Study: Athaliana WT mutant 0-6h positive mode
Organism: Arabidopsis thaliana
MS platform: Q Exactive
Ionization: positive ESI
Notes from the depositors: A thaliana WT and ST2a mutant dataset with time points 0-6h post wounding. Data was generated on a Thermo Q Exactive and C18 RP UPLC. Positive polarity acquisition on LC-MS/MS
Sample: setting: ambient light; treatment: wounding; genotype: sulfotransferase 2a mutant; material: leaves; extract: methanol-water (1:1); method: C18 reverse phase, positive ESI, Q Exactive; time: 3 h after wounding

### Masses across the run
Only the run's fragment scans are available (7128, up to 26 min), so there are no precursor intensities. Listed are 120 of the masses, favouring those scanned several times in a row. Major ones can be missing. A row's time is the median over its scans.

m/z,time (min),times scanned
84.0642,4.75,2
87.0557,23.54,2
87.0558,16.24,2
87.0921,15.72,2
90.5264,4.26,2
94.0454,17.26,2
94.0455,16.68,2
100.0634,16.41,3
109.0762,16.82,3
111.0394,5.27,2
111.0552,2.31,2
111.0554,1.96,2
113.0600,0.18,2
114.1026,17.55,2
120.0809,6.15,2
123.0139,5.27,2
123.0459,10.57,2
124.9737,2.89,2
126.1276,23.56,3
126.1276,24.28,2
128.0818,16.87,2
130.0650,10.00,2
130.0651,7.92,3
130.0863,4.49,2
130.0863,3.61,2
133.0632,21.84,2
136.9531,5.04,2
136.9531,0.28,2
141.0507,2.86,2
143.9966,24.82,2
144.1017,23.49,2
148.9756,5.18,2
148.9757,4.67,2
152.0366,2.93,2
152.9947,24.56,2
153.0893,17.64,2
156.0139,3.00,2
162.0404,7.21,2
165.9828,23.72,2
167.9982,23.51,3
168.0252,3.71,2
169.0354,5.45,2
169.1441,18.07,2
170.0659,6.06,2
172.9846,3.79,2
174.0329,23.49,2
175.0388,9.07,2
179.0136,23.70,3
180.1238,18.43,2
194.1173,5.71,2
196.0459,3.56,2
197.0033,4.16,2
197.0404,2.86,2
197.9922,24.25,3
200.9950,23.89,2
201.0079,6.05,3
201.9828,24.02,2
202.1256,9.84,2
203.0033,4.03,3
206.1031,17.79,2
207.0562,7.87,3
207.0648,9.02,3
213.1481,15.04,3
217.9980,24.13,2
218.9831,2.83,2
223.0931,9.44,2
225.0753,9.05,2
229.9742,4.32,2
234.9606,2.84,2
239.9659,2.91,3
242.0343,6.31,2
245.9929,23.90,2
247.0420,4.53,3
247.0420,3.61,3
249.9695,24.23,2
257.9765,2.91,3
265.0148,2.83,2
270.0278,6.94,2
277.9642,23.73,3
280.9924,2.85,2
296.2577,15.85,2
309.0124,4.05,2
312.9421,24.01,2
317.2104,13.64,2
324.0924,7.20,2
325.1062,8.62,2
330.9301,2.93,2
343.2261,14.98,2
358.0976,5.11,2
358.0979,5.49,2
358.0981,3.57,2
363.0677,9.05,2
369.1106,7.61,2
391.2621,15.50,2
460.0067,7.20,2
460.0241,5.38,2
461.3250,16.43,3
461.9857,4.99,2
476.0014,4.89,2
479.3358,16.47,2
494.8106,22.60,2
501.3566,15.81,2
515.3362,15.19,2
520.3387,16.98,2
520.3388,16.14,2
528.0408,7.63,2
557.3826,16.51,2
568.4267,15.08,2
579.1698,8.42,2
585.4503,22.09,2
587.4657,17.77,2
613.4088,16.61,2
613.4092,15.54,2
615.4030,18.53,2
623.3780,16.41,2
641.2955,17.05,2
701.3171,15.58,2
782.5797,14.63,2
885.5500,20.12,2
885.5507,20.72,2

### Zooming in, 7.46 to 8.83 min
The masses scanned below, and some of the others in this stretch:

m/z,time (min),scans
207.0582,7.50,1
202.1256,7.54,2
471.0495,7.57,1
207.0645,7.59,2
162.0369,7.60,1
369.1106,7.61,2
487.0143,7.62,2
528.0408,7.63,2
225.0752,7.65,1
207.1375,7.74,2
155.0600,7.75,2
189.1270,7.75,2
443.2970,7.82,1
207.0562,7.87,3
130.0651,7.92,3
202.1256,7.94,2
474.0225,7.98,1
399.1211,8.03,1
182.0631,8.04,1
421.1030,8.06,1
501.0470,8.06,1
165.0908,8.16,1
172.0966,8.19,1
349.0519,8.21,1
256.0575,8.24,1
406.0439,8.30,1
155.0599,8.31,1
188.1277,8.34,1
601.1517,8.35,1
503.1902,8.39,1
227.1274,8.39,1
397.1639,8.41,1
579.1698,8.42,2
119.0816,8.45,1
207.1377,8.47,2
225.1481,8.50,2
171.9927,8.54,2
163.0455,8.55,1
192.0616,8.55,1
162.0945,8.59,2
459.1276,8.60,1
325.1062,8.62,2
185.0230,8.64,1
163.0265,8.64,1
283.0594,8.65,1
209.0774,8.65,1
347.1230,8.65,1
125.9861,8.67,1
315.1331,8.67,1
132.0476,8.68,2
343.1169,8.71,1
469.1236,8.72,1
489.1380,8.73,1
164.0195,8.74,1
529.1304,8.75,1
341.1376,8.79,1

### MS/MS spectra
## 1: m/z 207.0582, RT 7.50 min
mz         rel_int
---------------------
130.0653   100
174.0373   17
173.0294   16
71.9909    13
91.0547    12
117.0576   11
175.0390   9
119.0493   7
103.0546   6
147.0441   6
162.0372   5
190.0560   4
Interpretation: The ion is C10H11N2OS+. Estimated probability 1.00.
Peak assignments:
  71.9909 = C2H2NS+
  91.0547 = C7H7+
  103.0546 = C8H7+
  117.0576 = C8H7N+•
  119.0493 = C8H7O+ (C2H4N2S lost)
  130.0653 = C9H8N+ (CH3NOS lost)
  162.0372 = C9H8NS+ (CH3NO lost)
  173.0294 = C10H7NS+•

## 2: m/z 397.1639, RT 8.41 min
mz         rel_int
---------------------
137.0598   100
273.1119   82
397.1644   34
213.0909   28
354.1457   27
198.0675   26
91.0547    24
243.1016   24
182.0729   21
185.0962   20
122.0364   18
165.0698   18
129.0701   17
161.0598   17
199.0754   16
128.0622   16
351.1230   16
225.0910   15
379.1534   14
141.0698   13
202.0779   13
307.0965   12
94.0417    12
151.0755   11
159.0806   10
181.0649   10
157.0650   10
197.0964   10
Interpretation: Best ion formula, uncertain: C23H25O6+. Estimated probability 0.60.
Peak assignments:
  91.0547 = C7H7+
  94.0417 = C6H6O+•
  122.0364 = C7H6O2+•
  128.0622 = C10H8+•
  129.0701 = C10H9+
  137.0598 = C8H9O2+
  141.0698 = C11H9+
  151.0755 = C9H11O2+
  157.0650 = C11H9O+
  159.0806 = C11H11O+
  161.0598 = C10H9O2+
  165.0698 = C13H9+
  181.0649 = C13H9O+
  182.0729 = C13H10O+•
  185.0962 = C13H13O+
  197.0964 = C14H13O+
  198.0675 = C13H10O2+•
  199.0754 = C13H11O2+
  202.0779 = C16H10+•
  213.0909 = C14H13O2+
  225.0910 = C15H13O2+
  243.1016 = C15H15O3+
  307.0965 = C19H15O4+ (C4H10O2 lost)
  351.1230 = C21H19O5+ (C2H6O lost)
  397.1644 = C23H25O6+ precursor

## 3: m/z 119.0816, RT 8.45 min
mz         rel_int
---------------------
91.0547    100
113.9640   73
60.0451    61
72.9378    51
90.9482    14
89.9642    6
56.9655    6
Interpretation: Best ion formula, uncertain: C4H11N2O2+. Some main peaks are unassigned, so the spectrum may be mixed.

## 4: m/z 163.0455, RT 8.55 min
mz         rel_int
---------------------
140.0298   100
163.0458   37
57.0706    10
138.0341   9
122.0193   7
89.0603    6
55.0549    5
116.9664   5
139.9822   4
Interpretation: No formula scored well. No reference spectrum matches.

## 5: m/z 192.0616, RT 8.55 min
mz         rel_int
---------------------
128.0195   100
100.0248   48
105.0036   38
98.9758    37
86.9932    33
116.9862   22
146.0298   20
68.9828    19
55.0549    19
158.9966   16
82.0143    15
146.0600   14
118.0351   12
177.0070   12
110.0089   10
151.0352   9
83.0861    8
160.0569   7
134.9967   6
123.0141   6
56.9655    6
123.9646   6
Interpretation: No formula scored well. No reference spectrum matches.

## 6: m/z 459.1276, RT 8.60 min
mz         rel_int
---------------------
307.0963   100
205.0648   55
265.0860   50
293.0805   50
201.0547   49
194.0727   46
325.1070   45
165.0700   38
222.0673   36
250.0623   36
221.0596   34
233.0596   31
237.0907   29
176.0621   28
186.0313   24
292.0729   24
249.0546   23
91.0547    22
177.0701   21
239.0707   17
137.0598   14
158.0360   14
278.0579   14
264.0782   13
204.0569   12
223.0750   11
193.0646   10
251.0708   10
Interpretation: C23H23O10+; most likely C23H22O10 as [M+H]+. No structure assigned. Estimated probability 0.98.
Peak assignments:
  91.0547 = C7H7+
  137.0598 = C8H9O2+
  158.0360 = C10H6O2+•
  165.0700 = C13H9+
  176.0621 = C14H8+•
  177.0701 = C14H9+
  186.0313 = C11H6O3+•
  193.0646 = C14H9O+
  194.0727 = C14H10O+•
  201.0547 = C12H9O3+
  204.0569 = C15H8O+•
  205.0648 = C15H9O+
  221.0596 = C15H9O2+
  222.0673 = C15H10O2+•
  233.0596 = C16H9O2+
  239.0707 = C15H11O3+
  249.0546 = C16H9O3+
  251.0708 = C16H11O3+
  264.0782 = C17H12O3+•
  265.0860 = C17H13O3+
  278.0579 = C17H10O4+•
  292.0729 = C18H12O4+•
  325.1070 = C19H17O5+

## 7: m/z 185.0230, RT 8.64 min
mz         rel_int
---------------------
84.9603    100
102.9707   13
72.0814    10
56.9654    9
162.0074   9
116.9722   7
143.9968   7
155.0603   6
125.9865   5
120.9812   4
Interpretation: Reads as calcium adduct ion (CaC5H9N2O3+). Estimated probability 0.93.

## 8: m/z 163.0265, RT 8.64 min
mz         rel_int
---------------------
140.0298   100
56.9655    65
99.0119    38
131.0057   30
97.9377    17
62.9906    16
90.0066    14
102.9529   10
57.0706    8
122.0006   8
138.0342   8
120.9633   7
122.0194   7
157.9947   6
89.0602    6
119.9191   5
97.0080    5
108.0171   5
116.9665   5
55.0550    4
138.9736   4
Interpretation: Precursor loses CH2O2 + H2O to 99.0119. No formula scored well. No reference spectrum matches.

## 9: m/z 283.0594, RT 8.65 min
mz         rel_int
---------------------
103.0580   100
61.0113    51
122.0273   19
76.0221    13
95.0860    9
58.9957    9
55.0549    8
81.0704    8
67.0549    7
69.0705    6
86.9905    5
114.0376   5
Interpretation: Fragments with one fitting formula: 95.0860 C7H11+, 81.0704 C6H9+, 69.0705 C5H9+, 67.0549 C5H7+, 55.0549 C4H7+. Ranked ion formulas (unconfirmed): C8H15N2O7S+ 0.26. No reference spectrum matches.

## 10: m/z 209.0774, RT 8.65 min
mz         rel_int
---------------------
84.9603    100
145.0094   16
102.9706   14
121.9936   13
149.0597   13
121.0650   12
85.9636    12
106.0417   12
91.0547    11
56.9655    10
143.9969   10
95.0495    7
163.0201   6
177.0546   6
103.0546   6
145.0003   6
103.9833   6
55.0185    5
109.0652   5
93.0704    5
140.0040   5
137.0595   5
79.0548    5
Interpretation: Fragments with one fitting formula: 109.0652 C7H9O+, 95.0495 C6H7O+, 93.0704 C7H9+, 55.0185 C3H3O+. No formula scored well. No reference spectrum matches.

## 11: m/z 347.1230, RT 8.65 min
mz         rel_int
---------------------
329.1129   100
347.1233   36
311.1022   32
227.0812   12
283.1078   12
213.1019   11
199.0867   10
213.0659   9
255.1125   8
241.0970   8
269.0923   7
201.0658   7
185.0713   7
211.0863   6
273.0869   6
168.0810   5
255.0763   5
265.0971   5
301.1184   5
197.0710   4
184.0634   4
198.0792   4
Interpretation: C17H19N2O6+; most likely C17H18N2O6 as [M+H]+. No structure assigned.

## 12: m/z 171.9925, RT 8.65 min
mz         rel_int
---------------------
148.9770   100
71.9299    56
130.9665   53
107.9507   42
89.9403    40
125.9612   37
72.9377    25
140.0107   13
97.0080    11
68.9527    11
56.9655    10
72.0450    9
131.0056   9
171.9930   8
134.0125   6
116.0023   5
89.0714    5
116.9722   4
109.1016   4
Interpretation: Reads as inorganic or metal-containing ion. Estimated probability 0.80.

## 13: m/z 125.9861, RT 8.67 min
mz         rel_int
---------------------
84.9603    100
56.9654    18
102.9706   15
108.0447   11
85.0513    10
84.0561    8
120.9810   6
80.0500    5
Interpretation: Reads as calcium adduct ion (CaC3H4NO2+). Estimated probability 0.65.

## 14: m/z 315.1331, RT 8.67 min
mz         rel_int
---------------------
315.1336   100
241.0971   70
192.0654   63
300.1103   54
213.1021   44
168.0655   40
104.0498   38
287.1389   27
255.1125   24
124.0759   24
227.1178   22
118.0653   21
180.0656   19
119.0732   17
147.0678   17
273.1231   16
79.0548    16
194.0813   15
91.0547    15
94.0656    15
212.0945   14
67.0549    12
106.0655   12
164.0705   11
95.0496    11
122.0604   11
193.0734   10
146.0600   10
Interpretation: Precursor loses CO to 287.1389, C2H2O to 273.1231, C2H4O2 to 255.1125. Fragments with one fitting formula: 124.0759 C7H10NO+, 122.0604 C7H8NO+, 118.0653 C8H8N+, 106.0655 C7H8N+, 104.0498 C7H6N+, 95.0496 C6H7O+, 94.0656 C6H8N+, 91.0547 C7H7+, 79.0548 C6H7+, 67.0549 C5H7+. Often a marker: 91.0547 (benzyl or tropylium); isomers are possible. No formula scored well. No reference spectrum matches.

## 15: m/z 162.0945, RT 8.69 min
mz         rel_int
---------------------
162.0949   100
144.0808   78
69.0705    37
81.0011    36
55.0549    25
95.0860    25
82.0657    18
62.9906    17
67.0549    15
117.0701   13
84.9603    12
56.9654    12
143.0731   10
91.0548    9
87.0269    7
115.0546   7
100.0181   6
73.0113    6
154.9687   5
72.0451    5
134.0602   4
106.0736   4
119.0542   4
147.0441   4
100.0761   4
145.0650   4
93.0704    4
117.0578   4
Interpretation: C7H16NOS+; most likely C7H15NOS as [M+H]+. No structure assigned.

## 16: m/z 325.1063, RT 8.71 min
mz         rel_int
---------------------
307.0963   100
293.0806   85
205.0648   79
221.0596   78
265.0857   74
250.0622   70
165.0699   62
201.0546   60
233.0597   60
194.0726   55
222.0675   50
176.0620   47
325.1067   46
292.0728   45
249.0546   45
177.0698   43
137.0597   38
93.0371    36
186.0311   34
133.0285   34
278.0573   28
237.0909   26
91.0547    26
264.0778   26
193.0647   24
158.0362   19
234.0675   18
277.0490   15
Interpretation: The ion is C19H17O5+. Estimated probability 1.00.
Peak assignments:
  91.0547 = C7H7+
  133.0285 = C8H5O2+
  137.0597 = C8H9O2+
  158.0362 = C10H6O2+•
  165.0699 = C13H9+
  176.0620 = C14H8+•
  177.0698 = C14H9+
  186.0311 = C11H6O3+•
  193.0647 = C14H9O+
  194.0726 = C14H10O+•
  201.0546 = C12H9O3+
  205.0648 = C15H9O+
  221.0596 = C15H9O2+
  222.0675 = C15H10O2+•
  233.0597 = C16H9O2+ (C3H8O3 lost)
  234.0675 = C16H10O2+•
  237.0909 = C16H13O2+ (C3H4O3 lost)
  249.0546 = C16H9O3+ (C3H8O2 lost)
  278.0573 = C17H10O4+•
  325.1067 = C19H17O5+ precursor

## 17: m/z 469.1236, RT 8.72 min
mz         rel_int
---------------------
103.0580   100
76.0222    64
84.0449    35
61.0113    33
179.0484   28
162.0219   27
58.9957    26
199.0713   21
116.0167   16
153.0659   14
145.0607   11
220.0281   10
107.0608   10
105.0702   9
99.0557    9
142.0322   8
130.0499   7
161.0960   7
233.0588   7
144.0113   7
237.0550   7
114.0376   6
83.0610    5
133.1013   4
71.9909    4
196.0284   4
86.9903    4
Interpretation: C16H29N4O6S3+; most likely C16H28N4O6S3 as [M+H]+. No structure assigned. Estimated probability 0.76. Class: Carboxylic acids and derivatives.
Peak assignments:
  58.9957 = C2H3S+
  61.0113 = C2H5S+
  71.9909 = C2H2NS+
  76.0222 = C2H6NS+
  83.0610 = C4H7N2+
  84.0449 = C4H6NO+
  86.9903 = C3H3OS+
  99.0557 = C4H7N2O+
  103.0580 = C5H11S+
  105.0702 = C8H9+
  107.0608 = C6H7N2+
  114.0376 = C5H8NS+
  116.0167 = C4H6NOS+
  130.0499 = C5H8NO3+
  133.1013 = C10H13+
  142.0322 = C6H8NOS+
  144.0113 = C5H6NO2S+
  145.0607 = C5H9N2O3+
  153.0659 = C7H9N2O2+
  161.0960 = C11H13O+
  162.0219 = C5H8NO3S+
  196.0284 = C5H10NO5S+
  199.0713 = C8H11N2O4+
  220.0281 = C7H10NO5S+

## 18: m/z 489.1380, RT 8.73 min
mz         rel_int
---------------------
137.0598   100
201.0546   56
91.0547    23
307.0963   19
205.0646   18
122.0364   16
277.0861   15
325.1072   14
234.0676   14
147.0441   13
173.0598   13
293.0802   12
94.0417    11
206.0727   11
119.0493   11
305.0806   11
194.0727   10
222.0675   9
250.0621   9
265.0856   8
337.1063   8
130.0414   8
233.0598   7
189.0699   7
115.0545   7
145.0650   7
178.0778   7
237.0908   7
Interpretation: Tentatively COc1cc(C2Oc3c(OC)cc(C=CC(=O)OC(CC(=O)O)C(=O)O)cc3C2CO)ccc1O or a related isomer (C24H24O11, [M+H]+). Estimated probability 0.52. Class: 2-arylbenzofuran flavonoids.
Chance of each structure for C24H24O11 [M+H]+:
  COc1cc(C2Oc3c(OC)cc(C=CC(=O)OC(CC(=O)O)C(=O)O)cc3C2CO)ccc1O, p=0.42
  not listed, p=0.58
Peak assignments:
  91.0547 = C7H7+
  94.0417 = C6H6O+•
  115.0545 = C9H7+
  119.0493 = C8H7O+
  122.0364 = C7H6O2+•
  137.0598 = C8H9O2+
  145.0650 = C10H9O+
  147.0441 = C9H7O2+
  173.0598 = C11H9O2+
  189.0699 = C15H9+
  201.0546 = C12H9O3+
  205.0646 = C15H9O+
  206.0727 = C15H10O+•
  233.0598 = C16H9O2+
  234.0676 = C16H10O2+•
  237.0908 = C16H13O2+
  277.0861 = C18H13O3+
  325.1072 = C19H17O5+

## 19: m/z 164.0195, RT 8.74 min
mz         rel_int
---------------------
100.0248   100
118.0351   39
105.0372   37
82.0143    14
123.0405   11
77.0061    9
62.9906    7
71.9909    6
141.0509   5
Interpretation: Best ion formula, uncertain: C5H10NOS2+. The call may need more than this one scan.

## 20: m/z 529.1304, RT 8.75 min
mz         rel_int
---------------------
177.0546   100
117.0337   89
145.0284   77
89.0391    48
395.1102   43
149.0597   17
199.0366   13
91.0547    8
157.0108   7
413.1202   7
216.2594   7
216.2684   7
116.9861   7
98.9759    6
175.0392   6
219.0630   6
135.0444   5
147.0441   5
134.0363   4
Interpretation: Tentatively Feruloylmalate(4-O-8)Coniferyl alcohol-2, COc1cc(C(O)C(CO)Oc2ccc(C=CC(=O)OC(CC(=O)O)C(=O)O)cc2OC)ccc1O or a related isomer (C24H26O12, [M+Na]+). Estimated probability 0.54. Class: Cinnamic acids and derivatives.
Peak assignments:
  89.0391 = C7H5+
  91.0547 = C7H7+
  117.0337 = C8H5O+
  135.0444 = C8H7O2+
  145.0284 = C9H5O2+
  147.0441 = C9H7O2+
  149.0597 = C9H9O2+
  157.0108 = C4H6NaO5+
  175.0392 = C10H7O3+
  177.0546 = C10H9O3+
  199.0366 = C10H8NaO3+
  219.0630 = C10H12NaO4+
  395.1102 = C20H20NaO7+

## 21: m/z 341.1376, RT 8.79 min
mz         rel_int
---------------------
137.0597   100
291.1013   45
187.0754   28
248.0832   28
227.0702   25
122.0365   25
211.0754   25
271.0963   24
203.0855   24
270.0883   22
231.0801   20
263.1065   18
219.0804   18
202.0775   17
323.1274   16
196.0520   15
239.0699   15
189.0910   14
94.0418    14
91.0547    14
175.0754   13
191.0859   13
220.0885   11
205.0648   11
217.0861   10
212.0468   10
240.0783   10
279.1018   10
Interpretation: Tentatively pinoresinol, COc1cc(C2OCC3C(c4ccc(O)c(OC)c4)OCC23)ccc1O or a related isomer (C20H22O6, [M+H-H2O]+). Estimated probability 0.60.
Chance of each structure for C20H22O6 [M+H-H2O]+:
  pinoresinol, COc1cc(C2OCC3C(c4ccc(O)c(OC)c4)OCC23)ccc1O, p=0.06
  COc1ccc(C2OCC3C(c4ccc(OC)c(O)c4)OCC23)cc1O, p=0.05
  COc1cc(C2c3cc(O)c(OC)cc3CC3C(O)OCC23)ccc1O, p=0.03
  not listed, p=0.86
Peak assignments:
  91.0547 = C7H7+
  94.0418 = C6H6O+•
  122.0365 = C7H6O2+•
  137.0597 = C8H9O2+
  175.0754 = C11H11O2+
  187.0754 = C12H11O2+
  189.0910 = C12H13O2+
  191.0859 = C15H11+
  196.0520 = C13H8O2+•
  202.0775 = C16H10+•
  203.0855 = C16H11+
  205.0648 = C15H9O+
  211.0754 = C14H11O2+
  217.0861 = C13H13O3+
  219.0804 = C16H11O+
  220.0885 = C16H12O+•
  227.0702 = C14H11O3+
  248.0832 = C17H12O2+•
  279.1018 = C18H15O3+ (C2H6O2 lost)

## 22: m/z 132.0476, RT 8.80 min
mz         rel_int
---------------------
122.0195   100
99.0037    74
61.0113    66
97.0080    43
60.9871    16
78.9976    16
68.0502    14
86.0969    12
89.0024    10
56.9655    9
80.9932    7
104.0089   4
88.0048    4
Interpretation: Best ion formula, uncertain: C5H10NOS+. Some main peaks are unassigned, so the spectrum may be mixed.

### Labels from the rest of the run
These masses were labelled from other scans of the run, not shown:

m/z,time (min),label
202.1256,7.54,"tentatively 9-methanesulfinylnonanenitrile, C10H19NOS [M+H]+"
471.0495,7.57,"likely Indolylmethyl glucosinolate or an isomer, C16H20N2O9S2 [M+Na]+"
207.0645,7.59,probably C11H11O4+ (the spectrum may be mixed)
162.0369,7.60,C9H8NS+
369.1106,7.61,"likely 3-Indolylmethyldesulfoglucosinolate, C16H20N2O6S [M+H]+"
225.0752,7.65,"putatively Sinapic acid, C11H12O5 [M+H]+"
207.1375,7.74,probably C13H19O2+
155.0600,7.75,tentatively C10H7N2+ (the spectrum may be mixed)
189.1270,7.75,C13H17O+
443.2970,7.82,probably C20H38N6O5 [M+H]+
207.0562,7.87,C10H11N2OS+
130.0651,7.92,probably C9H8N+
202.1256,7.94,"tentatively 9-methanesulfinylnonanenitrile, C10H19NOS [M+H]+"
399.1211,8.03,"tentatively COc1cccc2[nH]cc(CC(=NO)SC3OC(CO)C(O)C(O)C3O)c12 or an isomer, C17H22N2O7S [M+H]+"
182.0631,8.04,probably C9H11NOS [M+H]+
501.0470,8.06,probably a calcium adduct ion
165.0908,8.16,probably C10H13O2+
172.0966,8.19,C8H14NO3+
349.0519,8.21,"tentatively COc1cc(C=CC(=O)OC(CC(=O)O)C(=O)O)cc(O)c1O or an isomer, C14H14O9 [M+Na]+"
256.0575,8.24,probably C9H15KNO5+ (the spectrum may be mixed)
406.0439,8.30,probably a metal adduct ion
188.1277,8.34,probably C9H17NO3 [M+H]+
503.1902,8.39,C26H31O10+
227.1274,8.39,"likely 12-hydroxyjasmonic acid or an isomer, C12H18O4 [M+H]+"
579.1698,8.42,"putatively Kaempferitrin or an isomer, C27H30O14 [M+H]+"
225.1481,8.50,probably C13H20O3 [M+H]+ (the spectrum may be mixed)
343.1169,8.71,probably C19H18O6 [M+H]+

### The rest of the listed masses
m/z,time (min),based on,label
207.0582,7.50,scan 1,C10H11N2OS+
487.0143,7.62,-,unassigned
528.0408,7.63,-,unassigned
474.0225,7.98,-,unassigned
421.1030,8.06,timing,probably [M+Na]+ of the molecule that gives 399.1211 (C17H22N2O7S)
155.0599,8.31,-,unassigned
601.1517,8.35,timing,probably [M+Na]+ of the molecule that gives 579.1698 (putatively Kaempferitrin or an isomer)
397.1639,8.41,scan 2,tentatively C23H25O6+
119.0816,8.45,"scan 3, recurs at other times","tentatively C4H11N2O2+ (the spectrum may be mixed) (perhaps background, or a peak's tail)"
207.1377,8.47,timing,probably [M+H-H2O]+ of the molecule that gives 225.1481 (C13H20O3)
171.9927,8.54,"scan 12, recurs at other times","probably an inorganic or metal-containing ion (perhaps background, or a peak's tail)"
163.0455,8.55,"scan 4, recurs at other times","unassigned (perhaps background, or a peak's tail)"
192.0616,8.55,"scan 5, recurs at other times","unassigned (perhaps background, or a peak's tail)"
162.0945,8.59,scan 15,probably C7H15NOS [M+H]+
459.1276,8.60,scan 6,probably C23H22O10 [M+H]+
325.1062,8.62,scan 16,C19H17O5+
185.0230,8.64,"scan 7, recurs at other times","probably a calcium adduct ion (perhaps background, or a peak's tail)"
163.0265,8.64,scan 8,unassigned
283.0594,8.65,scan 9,unassigned
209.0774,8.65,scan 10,unassigned
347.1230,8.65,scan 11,probably C17H18N2O6 [M+H]+
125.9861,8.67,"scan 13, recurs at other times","probably a calcium adduct ion (perhaps background, or a peak's tail)"
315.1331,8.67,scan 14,unassigned
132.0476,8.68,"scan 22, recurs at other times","tentatively C5H10NOS+ (the spectrum may be mixed) (perhaps background, or a peak's tail)"
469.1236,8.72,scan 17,probably C16H28N4O6S3 [M+H]+
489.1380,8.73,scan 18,"tentatively COc1cc(C2Oc3c(OC)cc(C=CC(=O)OC(CC(=O)O)C(=O)O)cc3C2CO)ccc1O or an isomer, C24H24O11 [M+H]+"
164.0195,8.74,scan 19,tentatively C5H10NOS2+
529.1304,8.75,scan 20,"tentatively Feruloylmalate(4-O-8)Coniferyl alcohol-2 or an isomer, C24H26O12 [M+Na]+"
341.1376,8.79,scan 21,"tentatively pinoresinol or an isomer, C20H22O6 [M+H-H2O]+"

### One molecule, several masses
- At 8.03 min, 2 masses probably come from one molecule, tentatively COc1cccc2[nH]cc(CC(=NO)SC3OC(CO)C(O)C(O)C3O)c12 or an isomer (C17H22N2O7S): 399.1211 [M+H]+ and 421.1030 [M+Na]+.
- At 8.42 min, 2 masses probably come from one molecule, putatively Kaempferitrin or an isomer (C27H30O14): 579.1698 [M+H]+ and 601.1517 [M+Na]+.
- At 8.50 min, 2 masses probably come from one molecule, C13H20O3: 225.1481 [M+H]+ and 207.1377 [M+H-H2O]+.